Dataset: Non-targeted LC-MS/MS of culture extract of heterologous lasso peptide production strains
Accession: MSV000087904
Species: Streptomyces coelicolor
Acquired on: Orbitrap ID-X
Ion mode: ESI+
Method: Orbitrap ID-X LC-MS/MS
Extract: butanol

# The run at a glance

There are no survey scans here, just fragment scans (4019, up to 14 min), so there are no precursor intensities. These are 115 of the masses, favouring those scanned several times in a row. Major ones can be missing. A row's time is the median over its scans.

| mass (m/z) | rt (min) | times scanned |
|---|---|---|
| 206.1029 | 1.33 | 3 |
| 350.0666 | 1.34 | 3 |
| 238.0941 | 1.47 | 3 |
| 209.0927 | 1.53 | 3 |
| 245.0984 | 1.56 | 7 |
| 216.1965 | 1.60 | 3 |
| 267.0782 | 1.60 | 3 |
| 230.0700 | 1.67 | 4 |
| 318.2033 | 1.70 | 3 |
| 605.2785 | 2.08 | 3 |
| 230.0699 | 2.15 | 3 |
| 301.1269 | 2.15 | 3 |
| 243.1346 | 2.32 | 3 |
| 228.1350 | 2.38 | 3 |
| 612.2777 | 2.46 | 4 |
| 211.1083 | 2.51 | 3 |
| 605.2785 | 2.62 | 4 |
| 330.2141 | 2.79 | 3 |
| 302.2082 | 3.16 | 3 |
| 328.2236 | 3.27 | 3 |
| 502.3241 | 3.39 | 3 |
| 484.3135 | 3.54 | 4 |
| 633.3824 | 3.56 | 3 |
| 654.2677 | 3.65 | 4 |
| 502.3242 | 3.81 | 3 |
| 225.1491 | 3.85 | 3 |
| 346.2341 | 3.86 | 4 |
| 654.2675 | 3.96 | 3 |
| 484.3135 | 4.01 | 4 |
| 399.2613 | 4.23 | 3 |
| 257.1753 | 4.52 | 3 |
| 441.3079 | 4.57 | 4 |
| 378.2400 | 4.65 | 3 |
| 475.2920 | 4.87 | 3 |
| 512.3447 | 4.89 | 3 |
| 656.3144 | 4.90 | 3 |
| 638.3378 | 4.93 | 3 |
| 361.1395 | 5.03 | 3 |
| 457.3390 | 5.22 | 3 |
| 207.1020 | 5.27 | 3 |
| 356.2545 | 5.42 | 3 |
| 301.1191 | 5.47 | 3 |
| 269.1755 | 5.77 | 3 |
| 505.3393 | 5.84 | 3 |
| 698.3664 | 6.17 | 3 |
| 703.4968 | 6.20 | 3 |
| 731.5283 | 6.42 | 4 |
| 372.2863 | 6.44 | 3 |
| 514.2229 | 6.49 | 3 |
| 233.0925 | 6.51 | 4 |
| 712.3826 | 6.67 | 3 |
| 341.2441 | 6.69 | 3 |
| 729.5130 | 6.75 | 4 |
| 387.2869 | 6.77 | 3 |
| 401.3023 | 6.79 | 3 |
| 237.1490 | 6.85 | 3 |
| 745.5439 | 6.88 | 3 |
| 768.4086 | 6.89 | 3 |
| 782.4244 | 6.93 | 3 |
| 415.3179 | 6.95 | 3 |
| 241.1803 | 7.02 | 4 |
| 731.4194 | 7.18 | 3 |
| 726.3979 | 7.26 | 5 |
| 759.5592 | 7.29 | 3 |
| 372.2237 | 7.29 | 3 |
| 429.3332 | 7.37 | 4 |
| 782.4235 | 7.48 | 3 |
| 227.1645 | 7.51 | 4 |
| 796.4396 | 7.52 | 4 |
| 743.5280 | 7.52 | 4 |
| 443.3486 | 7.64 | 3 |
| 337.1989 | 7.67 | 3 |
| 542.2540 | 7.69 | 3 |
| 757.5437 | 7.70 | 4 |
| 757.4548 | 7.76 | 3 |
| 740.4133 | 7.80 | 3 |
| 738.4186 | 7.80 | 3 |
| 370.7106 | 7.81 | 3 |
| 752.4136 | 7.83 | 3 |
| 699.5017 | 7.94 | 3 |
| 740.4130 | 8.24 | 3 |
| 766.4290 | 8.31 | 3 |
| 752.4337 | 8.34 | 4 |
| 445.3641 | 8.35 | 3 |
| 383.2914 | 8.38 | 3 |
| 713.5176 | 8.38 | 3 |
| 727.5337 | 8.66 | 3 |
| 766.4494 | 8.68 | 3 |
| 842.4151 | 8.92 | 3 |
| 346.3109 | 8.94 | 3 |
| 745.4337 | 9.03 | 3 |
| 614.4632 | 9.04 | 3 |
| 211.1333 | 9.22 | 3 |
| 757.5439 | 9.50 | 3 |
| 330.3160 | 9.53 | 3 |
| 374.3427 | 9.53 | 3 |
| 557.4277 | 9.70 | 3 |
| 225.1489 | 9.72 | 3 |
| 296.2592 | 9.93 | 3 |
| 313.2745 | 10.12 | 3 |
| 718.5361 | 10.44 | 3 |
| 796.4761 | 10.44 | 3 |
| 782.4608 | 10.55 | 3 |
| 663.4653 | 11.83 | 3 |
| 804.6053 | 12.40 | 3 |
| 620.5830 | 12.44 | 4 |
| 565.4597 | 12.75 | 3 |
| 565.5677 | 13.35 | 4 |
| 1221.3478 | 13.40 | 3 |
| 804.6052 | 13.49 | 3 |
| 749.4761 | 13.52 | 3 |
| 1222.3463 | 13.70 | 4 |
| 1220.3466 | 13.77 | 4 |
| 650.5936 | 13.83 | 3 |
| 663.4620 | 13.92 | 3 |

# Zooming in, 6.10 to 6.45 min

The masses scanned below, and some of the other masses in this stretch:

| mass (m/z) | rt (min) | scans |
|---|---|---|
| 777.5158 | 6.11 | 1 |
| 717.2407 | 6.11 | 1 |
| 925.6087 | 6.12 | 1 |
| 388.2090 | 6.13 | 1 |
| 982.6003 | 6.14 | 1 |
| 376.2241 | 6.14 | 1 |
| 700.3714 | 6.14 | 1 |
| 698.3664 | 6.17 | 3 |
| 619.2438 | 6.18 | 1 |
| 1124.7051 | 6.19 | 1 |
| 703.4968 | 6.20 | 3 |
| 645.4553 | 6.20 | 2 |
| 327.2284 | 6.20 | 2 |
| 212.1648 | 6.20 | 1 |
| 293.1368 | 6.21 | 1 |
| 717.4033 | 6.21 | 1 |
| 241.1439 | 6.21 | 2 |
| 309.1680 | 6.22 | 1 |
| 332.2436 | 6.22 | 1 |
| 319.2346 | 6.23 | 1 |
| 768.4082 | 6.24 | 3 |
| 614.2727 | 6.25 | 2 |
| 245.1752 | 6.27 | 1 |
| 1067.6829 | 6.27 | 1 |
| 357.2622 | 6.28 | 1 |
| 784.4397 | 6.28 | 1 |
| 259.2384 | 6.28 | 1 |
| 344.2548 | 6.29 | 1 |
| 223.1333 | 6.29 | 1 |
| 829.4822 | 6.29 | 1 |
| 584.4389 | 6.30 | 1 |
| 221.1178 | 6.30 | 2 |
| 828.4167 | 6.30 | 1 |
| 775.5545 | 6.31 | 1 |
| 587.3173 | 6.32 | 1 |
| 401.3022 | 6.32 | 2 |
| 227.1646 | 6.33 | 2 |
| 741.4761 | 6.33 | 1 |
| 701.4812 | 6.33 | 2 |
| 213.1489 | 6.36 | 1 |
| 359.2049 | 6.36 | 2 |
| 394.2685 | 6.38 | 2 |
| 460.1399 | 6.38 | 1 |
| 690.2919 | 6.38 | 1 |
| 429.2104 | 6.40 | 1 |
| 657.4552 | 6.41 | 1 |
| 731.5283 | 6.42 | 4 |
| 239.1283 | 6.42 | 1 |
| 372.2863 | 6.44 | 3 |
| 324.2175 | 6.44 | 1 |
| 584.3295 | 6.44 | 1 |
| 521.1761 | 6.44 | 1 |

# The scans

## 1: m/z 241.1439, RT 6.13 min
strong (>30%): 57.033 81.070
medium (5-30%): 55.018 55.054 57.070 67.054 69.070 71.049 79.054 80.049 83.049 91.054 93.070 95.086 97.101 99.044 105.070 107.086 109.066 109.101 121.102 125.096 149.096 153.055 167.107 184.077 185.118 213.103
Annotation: Ion C13H21O4+, likely [M+H]+ of C13H20O4; structure open. Confidence 0.94.
Annotated peaks:
- 55.018 = C3H3O+
- 55.054 = C4H7+
- 57.033 = C3H5O+
- 57.070 = C4H9+
- 67.054 = C5H7+
- 69.070 = C5H9+
- 71.049 = C4H7O+
- 79.054 = C6H7+
- 81.070 = C6H9+
- 83.049 = C5H7O+
- 91.054 = C7H7+
- 93.070 = C7H9+
- 95.086 = C7H11+
- 97.101 = C7H13+
- 99.044 = C5H7O2+
- 105.070 = C8H9+
- 107.086 = C8H11+
- 109.066 = C7H9O+
- 109.101 = C8H13+
- 121.102 = C9H13+
- 125.096 = C8H13O+
- 149.096 = C10H13O+ (C3H8O3 lost)
- 153.055 = C8H9O3+ (C5H12O lost)
- 167.107 = C10H15O2+ (C3H6O2 lost)
- 185.118 = C10H17O3+ (C3H4O lost)

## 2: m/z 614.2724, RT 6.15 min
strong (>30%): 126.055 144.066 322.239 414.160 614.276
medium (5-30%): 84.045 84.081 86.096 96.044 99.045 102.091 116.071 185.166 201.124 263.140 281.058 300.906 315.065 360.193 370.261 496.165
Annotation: Low-mass fragments fit 144.066 C6H10NO3+, 126.055 C6H8NO2+, 116.071 C5H10NO2+, 102.091 C5H12NO+, 96.044 C5H6NO+, 86.096 C5H12N+, 84.081 C5H10N+, 84.045 C4H6NO+. Commonly read as 86.096 (leucine or isoleucine immonium), though other structures fit.

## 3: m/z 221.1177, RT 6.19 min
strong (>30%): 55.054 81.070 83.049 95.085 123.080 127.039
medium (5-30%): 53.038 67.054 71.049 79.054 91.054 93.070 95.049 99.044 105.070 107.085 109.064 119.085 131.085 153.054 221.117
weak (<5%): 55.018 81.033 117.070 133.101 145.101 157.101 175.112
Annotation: Composition C13H17O3+; not identified further. Confidence 1.00.
Annotated peaks:
- 53.038 = C4H5+
- 55.018 = C3H3O+
- 55.054 = C4H7+
- 67.054 = C5H7+
- 71.049 = C4H7O+
- 79.054 = C6H7+
- 81.033 = C5H5O+
- 81.070 = C6H9+
- 83.049 = C5H7O+
- 91.054 = C7H7+
- 93.070 = C7H9+
- 95.049 = C6H7O+
- 95.085 = C7H11+
- 99.044 = C5H7O2+
- 105.070 = C8H9+
- 107.085 = C8H11+
- 109.064 = C7H9O+
- 119.085 = C9H11+
- 123.080 = C8H11O+ (C5H6O2 lost)
- 127.039 = C6H7O3+ (C7H10 lost)
- 131.085 = C10H11+ (C3H6O3 lost)
- 133.101 = C10H13+ (C3H4O3 lost)
- 153.054 = C8H9O3+ (C5H8 lost)
- 157.101 = C12H13+ (CH2O2 + H2O lost)
- 175.112 = C12H15O+ (CH2O2 lost)
- 221.117 = C13H17O3+ (precursor)

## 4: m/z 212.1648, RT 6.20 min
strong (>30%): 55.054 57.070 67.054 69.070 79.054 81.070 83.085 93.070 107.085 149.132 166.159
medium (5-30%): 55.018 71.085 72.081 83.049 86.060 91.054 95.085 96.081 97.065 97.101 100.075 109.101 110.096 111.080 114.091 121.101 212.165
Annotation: Composition C12H22NO2+; not identified further. Confidence 1.00.
Possible structures (probability):
- 12-amino-12-oxododecanoic acid, NC(=O)CCCCCCCCCCC(=O)O as [M+H-H2O]+ (in silico) (0.06)
- azacyclotridecane-2,13-dione, O=C1CCCCCCCCCCC(=O)N1 as [M+H]+ (0.06)
- none of these (0.88)
Annotated peaks:
- 55.018 = C3H3O+
- 55.054 = C4H7+
- 57.070 = C4H9+
- 67.054 = C5H7+
- 69.070 = C5H9+
- 71.085 = C5H11+
- 72.081 = C4H10N+
- 79.054 = C6H7+
- 81.070 = C6H9+
- 83.049 = C5H7O+
- 83.085 = C6H11+
- 86.060 = C4H8NO+
- 91.054 = C7H7+
- 93.070 = C7H9+
- 95.085 = C7H11+
- 96.081 = C6H10N+
- 97.065 = C6H9O+
- 97.101 = C7H13+
- 100.075 = C5H10NO+
- 107.085 = C8H11+
- 109.101 = C8H13+
- 110.096 = C7H12N+
- 111.080 = C7H11O+
- 114.091 = C6H12NO+ (C6H10O lost)
- 121.101 = C9H13+ (C3H9NO2 lost)
- 149.132 = C11H17+ (CH5NO2 lost)
- 166.159 = C11H20N+ (CH2O2 lost)
- 212.165 = C12H22NO2+ (precursor)

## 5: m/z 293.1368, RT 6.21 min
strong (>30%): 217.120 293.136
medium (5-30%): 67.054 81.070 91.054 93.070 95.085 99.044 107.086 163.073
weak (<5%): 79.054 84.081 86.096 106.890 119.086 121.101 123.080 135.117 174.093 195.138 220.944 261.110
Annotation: Ion C14H22NaO5+, likely [M+Na]+ of C14H22O5; structure open. Confidence 0.96.
Annotated peaks:
- 67.054 = C5H7+
- 79.054 = C6H7+
- 81.070 = C6H9+
- 91.054 = C7H7+
- 93.070 = C7H9+
- 95.085 = C7H11+
- 99.044 = C5H7O2+
- 107.086 = C8H11+
- 119.086 = C9H11+
- 121.101 = C9H13+
- 123.080 = C8H11O+
- 135.117 = C10H15+
- 163.073 = C8H12NaO2+
- 195.138 = C12H19O2+ (C2H3NaO3 lost)
- 217.120 = C12H18NaO2+ (C2H4O3 lost)
- 261.110 = C13H18NaO4+ (CH4O lost)
- 293.136 = C14H22NaO5+ (precursor)

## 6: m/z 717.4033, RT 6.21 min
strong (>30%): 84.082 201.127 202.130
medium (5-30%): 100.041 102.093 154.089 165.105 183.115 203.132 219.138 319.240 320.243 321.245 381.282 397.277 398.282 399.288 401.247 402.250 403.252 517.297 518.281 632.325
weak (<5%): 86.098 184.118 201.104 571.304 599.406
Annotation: Ion formula probably C32H57N6O12+. Confidence 0.60.
Annotated peaks:
- 201.127 = C14H17O+
- 219.138 = C14H19O2+
- 381.282 = C15H37N6O5+
- 397.277 = C15H37N6O6+
- 399.288 = C22H35N6O+
- 403.252 = C13H35N6O8+
- 518.281 = C22H40N5O9+
- 632.325 = C28H48N4O12+•

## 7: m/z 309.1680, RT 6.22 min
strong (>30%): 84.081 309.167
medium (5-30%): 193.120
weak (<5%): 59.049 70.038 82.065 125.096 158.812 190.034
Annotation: Low-mass fragments fit 125.096 C8H13O+, 84.081 C5H10N+, 82.065 C5H8N+, 59.049 C3H7O+. Commonly read as 84.081 (lysine or pipecolate immonium), though other structures fit.

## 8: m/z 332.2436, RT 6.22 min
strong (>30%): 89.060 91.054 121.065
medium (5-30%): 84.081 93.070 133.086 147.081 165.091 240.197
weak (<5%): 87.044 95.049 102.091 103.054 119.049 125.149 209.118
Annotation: Precursor ion composition C17H34NO5+; no structure assigned.
Annotated peaks:
- 84.081 = C5H10N+
- 91.054 = C7H7+
- 93.070 = C7H9+
- 95.049 = C6H7O+
- 121.065 = C8H9O+
- 147.081 = C10H11O+
- 165.091 = C10H13O2+
- 240.197 = C14H26NO2+ (C3H8O3 lost)

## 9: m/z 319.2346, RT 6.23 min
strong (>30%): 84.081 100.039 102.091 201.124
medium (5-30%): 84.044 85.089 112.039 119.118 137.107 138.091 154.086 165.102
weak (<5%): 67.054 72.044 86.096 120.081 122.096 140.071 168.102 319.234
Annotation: Ion C14H31N4O4+, likely [M+H]+ of C14H30N4O4; structure open. Confidence 0.93.
Possible structures for C14H30N4O4 [M+H]+ (probability):
- NCCCCCN(O)C(=O)CCC(=O)NCCCCCNO (in silico) (0.17)
- NCCCCCN(O)C(=O)CCC(=O)N(O)CCCCCN (in silico) (0.04)
- none of these (0.79)
Annotated peaks:
- 84.044 = C4H6NO+
- 84.081 = C5H10N+
- 100.039 = C4H6NO2+
- 102.091 = C5H12NO+
- 112.039 = C5H6NO2+
- 119.118 = C5H15N2O+
- 122.096 = C8H12N+
- 137.107 = C8H13N2+
- 138.091 = C8H12NO+
- 140.071 = C7H10NO2+
- 154.086 = C8H12NO2+
- 165.102 = C9H13N2O+
- 201.124 = C9H17N2O3+
- 319.234 = C14H31N4O4+ (precursor)

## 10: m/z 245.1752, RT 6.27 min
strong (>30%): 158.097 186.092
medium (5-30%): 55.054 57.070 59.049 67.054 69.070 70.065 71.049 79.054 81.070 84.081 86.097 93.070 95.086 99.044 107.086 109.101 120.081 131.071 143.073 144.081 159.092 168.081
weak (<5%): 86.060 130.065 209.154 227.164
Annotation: Low-mass fragments fit 159.092 C10H11N2+, 158.097 C11H12N+, 144.081 C10H10N+, 131.071 C6H11O3+, 120.081 C8H10N+, 109.101 C8H13+, 99.044 C5H7O2+, 95.086 C7H11+, 86.097 C5H12N+, 84.081 C5H10N+, 81.070 C6H9+, 71.049 C4H7O+, 70.065 C4H8N+, 69.070 C5H9+, 67.054 C5H7+, 59.049 C3H7O+, 57.070 C4H9+, 55.054 C4H7+. Commonly read as 84.081 (lysine or pipecolate immonium), 70.065 (proline immonium), though other structures fit.

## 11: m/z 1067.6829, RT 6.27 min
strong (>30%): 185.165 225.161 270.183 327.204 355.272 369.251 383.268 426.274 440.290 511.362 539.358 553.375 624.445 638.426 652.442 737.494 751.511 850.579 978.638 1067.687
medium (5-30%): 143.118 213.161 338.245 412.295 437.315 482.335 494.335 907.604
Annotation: Low-mass fragments fit 143.118 C7H15N2O+.

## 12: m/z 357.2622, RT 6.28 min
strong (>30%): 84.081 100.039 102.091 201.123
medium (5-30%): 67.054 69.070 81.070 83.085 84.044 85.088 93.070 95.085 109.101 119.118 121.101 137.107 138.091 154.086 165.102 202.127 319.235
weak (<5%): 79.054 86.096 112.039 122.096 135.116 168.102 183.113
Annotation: Low-mass fragments fit 165.102 C9H13N2O+, 154.086 C8H12NO2+, 138.091 C8H12NO+, 137.107 C8H13N2+, 121.101 C9H13+, 119.118 C5H15N2O+, 109.101 C8H13+, 100.039 C4H6NO2+, 95.085 C7H11+, 93.070 C7H9+, 84.081 C5H10N+, 84.044 C4H6NO+, 83.085 C6H11+, 81.070 C6H9+, 69.070 C5H9+, 67.054 C5H7+. Commonly read as 84.081 (lysine or pipecolate immonium), though other structures fit.

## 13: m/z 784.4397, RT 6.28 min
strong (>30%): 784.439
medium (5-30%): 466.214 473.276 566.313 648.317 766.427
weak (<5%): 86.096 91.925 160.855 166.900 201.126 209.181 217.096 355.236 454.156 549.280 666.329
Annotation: Mass differences fit H2O to 766.427. Low-mass fragments fit 86.096 C5H12N+. Commonly read as 86.096 (leucine or isoleucine immonium), though other structures fit.

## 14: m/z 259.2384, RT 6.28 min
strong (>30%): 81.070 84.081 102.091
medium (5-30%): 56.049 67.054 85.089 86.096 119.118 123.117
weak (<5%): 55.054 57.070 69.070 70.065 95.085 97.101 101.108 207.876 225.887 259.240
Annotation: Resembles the [M+H]+ spectrum of Lys-C9:0 (CCCCCCCCC(=O)NC(CCCCN)C(=O)O, m/z 287.2329); the precursor differs by -CO. Likely C14H30N2O2, observed as [M+H]+. The scaffold is a hypothesis.
Annotated peaks:
- 57.070 = C4H9+
- 81.070 = C6H9+
- 84.081 = C5H10N+
- 101.108 = C5H13N2+
- 102.091 = C5H12NO+
- 119.118 = C5H15N2O+
- 123.117 = C9H15+
- 259.240 = C14H31N2O2+ (precursor)

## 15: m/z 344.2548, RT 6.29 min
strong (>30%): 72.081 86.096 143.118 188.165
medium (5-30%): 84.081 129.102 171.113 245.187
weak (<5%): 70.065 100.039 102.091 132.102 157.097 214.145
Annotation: Ion C17H34N3O4+, likely [M+H]+ of C17H33N3O4; structure open. Confidence 0.80.
Possible structures for C17H33N3O4 [M+H]+ (probability):
- Val-Ile-Ile, CCC(C)C(NC(=O)C(NC(=O)C(N)C(C)C)C(C)CC)C(=O)O (0.14)
- Leu-Val-Ile, CCC(C)C(NC(=O)C(NC(=O)C(N)CC(C)C)C(C)C)C(=O)O (0.09)
- Ile-Val-Ile, CCC(C)C(N)C(=O)NC(C(=O)NC(C(=O)O)C(C)CC)C(C)C (0.06)
- Val-Ile-Leu, CCC(C)C(NC(=O)C(N)C(C)C)C(=O)NC(CC(C)C)C(=O)O (0.05)
- none of these (0.66)
Annotated peaks:
- 72.081 = C4H10N+
- 84.081 = C5H10N+
- 86.096 = C5H12N+
- 129.102 = C6H13N2O+
- 132.102 = C6H14NO2+
- 143.118 = C7H15N2O+
- 157.097 = C7H13N2O2+
- 171.113 = C8H15N2O2+
- 188.165 = C10H22NO2+
- 245.187 = C12H25N2O3+ (C5H9NO lost)

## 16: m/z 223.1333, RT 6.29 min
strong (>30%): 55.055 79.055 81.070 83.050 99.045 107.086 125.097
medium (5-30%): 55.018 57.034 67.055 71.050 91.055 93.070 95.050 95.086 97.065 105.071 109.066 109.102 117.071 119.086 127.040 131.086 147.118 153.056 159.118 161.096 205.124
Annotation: Comes out with scan 1, and the two masses fit one molecule, C13H20O4, as [M+H]+ there and [M+H-H2O]+ here. The ion is then C13H19O3+.
Annotated peaks:
- 55.018 = C3H3O+
- 55.055 = C4H7+
- 57.034 = C3H5O+
- 67.055 = C5H7+
- 71.050 = C4H7O+
- 79.055 = C6H7+
- 81.070 = C6H9+
- 83.050 = C5H7O+
- 91.055 = C7H7+
- 93.070 = C7H9+
- 95.050 = C6H7O+
- 95.086 = C7H11+
- 97.065 = C6H9O+
- 99.045 = C5H7O2+
- 105.071 = C8H9+
- 107.086 = C8H11+
- 109.066 = C7H9O+
- 109.102 = C8H13+
- 117.071 = C9H9+
- 119.086 = C9H11+
- 125.097 = C8H13O+ (C5H6O2 lost)
- 127.040 = C6H7O3+ (C7H12 lost)
- 131.086 = C10H11+ (C3H8O3 lost)
- 161.096 = C11H13O+ (C2H6O2 lost)

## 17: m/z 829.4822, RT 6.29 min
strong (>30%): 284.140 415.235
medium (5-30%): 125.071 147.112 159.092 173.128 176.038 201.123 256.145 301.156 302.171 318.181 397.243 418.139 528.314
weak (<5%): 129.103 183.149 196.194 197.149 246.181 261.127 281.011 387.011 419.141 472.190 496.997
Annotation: Low-mass fragments fit 173.128 C8H17N2O2+, 159.092 C10H11N2+, 125.071 C6H9N2O+.

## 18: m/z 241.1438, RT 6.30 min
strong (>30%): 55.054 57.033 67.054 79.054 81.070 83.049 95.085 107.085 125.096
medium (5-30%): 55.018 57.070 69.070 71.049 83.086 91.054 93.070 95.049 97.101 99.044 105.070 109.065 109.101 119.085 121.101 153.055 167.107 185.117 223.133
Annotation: Ion C13H21O4+, likely [M+H]+ of C13H20O4; structure open. Confidence 0.94.
Annotated peaks:
- 55.018 = C3H3O+
- 55.054 = C4H7+
- 57.033 = C3H5O+
- 57.070 = C4H9+
- 67.054 = C5H7+
- 69.070 = C5H9+
- 71.049 = C4H7O+
- 79.054 = C6H7+
- 81.070 = C6H9+
- 83.049 = C5H7O+
- 83.086 = C6H11+
- 91.054 = C7H7+
- 93.070 = C7H9+
- 95.049 = C6H7O+
- 95.085 = C7H11+
- 97.101 = C7H13+
- 99.044 = C5H7O2+
- 105.070 = C8H9+
- 107.085 = C8H11+
- 109.065 = C7H9O+
- 109.101 = C8H13+
- 119.085 = C9H11+
- 121.101 = C9H13+
- 125.096 = C8H13O+
- 153.055 = C8H9O3+ (C5H12O lost)
- 167.107 = C10H15O2+ (C3H6O2 lost)
- 185.117 = C10H17O3+ (C3H4O lost)
- 223.133 = C13H19O3+ (H2O lost)

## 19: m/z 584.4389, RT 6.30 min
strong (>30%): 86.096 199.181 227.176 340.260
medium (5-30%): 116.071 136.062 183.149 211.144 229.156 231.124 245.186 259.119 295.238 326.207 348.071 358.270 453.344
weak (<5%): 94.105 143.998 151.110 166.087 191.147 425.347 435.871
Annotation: Tentatively CC(C)CC(N)C(=O)NC(CC(C)C)C(=O)NC(CC(C)C)C(=O)NC(CC(C)C)C(=O)NC(CC(C)C)C(=O)O or a related isomer (C30H57N5O6, [M+H]+). Confidence 0.50.
Possible structures for C30H57N5O6 [M+H]+ (probability):
- CC(C)CC(N)C(=O)NC(CC(C)C)C(=O)NC(CC(C)C)C(=O)NC(CC(C)C)C(=O)NC(CC(C)C)C(=O)O (0.24)
- none of these (0.76)
Annotated peaks:
- 86.096 = C5H12N+
- 116.071 = C5H10NO2+
- 136.062 = C5H6N5+
- 183.149 = C10H19N2O+
- 199.181 = C11H23N2O+
- 211.144 = C11H19N2O2+
- 227.176 = C12H23N2O2+
- 229.156 = C11H21N2O3+
- 231.124 = C12H15N4O+
- 245.186 = C12H25N2O3+
- 259.119 = C13H15N4O2+
- 295.238 = C17H31N2O2+
- 326.207 = C16H28N3O4+
- 340.260 = C18H34N3O3+
- 358.270 = C18H36N3O4+
- 453.344 = C24H45N4O4+

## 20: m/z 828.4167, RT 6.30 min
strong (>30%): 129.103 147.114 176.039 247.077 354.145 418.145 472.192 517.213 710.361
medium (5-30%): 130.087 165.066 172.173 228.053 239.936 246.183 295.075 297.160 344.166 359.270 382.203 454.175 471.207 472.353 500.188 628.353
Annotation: Low-mass fragments fit 130.087 C6H12NO2+, 129.103 C6H13N2O+.

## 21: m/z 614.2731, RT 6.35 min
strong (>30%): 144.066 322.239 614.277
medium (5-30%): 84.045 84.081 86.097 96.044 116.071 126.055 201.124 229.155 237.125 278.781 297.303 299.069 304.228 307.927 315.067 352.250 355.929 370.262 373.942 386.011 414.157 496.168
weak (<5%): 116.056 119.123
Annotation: Low-mass fragments fit 144.066 C6H10NO3+, 126.055 C6H8NO2+, 116.071 C5H10NO2+, 96.044 C5H6NO+, 86.097 C5H12N+, 84.081 C5H10N+, 84.045 C4H6NO+. Commonly read as 86.097 (leucine or isoleucine immonium), though other structures fit.

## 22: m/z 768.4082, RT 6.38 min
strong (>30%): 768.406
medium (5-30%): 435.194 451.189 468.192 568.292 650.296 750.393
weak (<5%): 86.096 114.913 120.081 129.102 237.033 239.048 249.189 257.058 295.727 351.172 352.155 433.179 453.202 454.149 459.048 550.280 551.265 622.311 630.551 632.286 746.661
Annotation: Low-mass fragments fit 120.081 C8H10N+, 86.096 C5H12N+. Commonly read as 120.081 (phenylalanine immonium), 86.096 (leucine or isoleucine immonium), though other structures fit.

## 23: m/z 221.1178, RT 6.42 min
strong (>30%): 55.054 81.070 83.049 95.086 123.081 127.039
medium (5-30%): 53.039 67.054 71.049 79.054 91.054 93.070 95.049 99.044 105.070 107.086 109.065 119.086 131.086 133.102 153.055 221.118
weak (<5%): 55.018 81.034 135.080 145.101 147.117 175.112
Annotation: Composition C13H17O3+; not identified further. Confidence 1.00.
Annotated peaks:
- 53.039 = C4H5+
- 55.018 = C3H3O+
- 55.054 = C4H7+
- 67.054 = C5H7+
- 71.049 = C4H7O+
- 79.054 = C6H7+
- 81.070 = C6H9+
- 83.049 = C5H7O+
- 91.054 = C7H7+
- 93.070 = C7H9+
- 95.049 = C6H7O+
- 95.086 = C7H11+
- 99.044 = C5H7O2+
- 105.070 = C8H9+
- 107.086 = C8H11+
- 109.065 = C7H9O+
- 119.086 = C9H11+
- 123.081 = C8H11O+ (C5H6O2 lost)
- 127.039 = C6H7O3+ (C7H10 lost)
- 131.086 = C10H11+ (C3H6O3 lost)
- 133.102 = C10H13+ (C3H4O3 lost)
- 145.101 = C11H13+ (C2H4O3 lost)
- 153.055 = C8H9O3+ (C5H8 lost)
- 221.118 = C13H17O3+ (precursor)

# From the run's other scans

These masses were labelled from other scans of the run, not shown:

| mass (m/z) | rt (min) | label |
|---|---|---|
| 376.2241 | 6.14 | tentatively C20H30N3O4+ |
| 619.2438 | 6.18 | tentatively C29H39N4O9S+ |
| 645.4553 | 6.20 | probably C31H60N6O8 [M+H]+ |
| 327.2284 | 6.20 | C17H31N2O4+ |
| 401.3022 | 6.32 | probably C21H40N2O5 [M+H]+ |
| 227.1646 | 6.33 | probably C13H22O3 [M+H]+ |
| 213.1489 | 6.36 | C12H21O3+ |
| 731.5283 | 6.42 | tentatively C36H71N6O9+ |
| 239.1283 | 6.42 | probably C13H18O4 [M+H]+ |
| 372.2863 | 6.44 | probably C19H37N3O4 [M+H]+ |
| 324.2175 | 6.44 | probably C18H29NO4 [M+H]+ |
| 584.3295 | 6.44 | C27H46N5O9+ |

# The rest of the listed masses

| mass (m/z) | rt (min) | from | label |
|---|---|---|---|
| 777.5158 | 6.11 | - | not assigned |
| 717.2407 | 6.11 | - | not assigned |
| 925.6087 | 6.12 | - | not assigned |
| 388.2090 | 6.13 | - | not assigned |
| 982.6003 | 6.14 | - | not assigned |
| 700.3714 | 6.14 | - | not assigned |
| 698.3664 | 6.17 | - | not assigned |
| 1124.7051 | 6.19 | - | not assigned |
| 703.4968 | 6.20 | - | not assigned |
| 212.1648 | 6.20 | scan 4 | C12H22NO2+ |
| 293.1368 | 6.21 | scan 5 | probably C14H22O5 [M+Na]+ |
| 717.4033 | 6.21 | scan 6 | tentatively C32H57N6O12+ |
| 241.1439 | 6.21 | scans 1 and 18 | probably C13H20O4 [M+H]+ |
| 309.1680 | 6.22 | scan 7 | not assigned |
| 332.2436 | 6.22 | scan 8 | C17H34NO5+ |
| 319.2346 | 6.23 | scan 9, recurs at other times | probably C14H30N4O4 [M+H]+ (perhaps background, or a peak's tail) |
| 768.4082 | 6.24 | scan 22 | not assigned |
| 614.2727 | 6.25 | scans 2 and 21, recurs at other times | not assigned (perhaps background, or a peak's tail) |
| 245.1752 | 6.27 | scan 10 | not assigned |
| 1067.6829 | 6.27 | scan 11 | not assigned |
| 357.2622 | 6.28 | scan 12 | not assigned |
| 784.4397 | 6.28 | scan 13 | not assigned |
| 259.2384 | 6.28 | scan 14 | probably C14H30N2O2 [M+H]+ |
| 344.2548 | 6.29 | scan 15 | probably C17H33N3O4 [M+H]+ |
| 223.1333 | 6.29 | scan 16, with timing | probably [M+H-H2O]+ of the molecule that gives 241.1439 (C13H20O4) |
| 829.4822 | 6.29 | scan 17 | not assigned |
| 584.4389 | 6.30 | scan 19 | tentatively CC(C)CC(N)C(=O)NC(CC(C)C)C(=O)NC(CC(C)C)C(=O)NC(CC(C)C)C(=O)NC(CC(C)C)C(=O)O or an isomer, C30H57N5O6 [M+H]+ |
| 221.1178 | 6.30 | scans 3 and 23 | C13H17O3+ |
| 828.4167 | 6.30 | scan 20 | not assigned |
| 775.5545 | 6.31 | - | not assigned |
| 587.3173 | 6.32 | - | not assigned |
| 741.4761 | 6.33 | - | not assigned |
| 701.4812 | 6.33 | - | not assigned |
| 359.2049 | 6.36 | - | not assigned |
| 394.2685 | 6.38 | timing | probably [M+Na]+ of the molecule that gives 372.2863 (C19H37N3O4) |
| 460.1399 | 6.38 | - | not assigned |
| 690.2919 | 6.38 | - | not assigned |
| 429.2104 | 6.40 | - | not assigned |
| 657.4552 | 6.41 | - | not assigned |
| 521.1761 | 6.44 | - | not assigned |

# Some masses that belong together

- At 6.21 min, 2 masses probably come from one molecule, C13H20O4: 241.1439 [M+H]+ and 223.1333 [M+H-H2O]+.
- At 6.44 min, 2 masses probably come from one molecule, C19H37N3O4: 372.2863 [M+H]+ and 394.2685 [M+Na]+.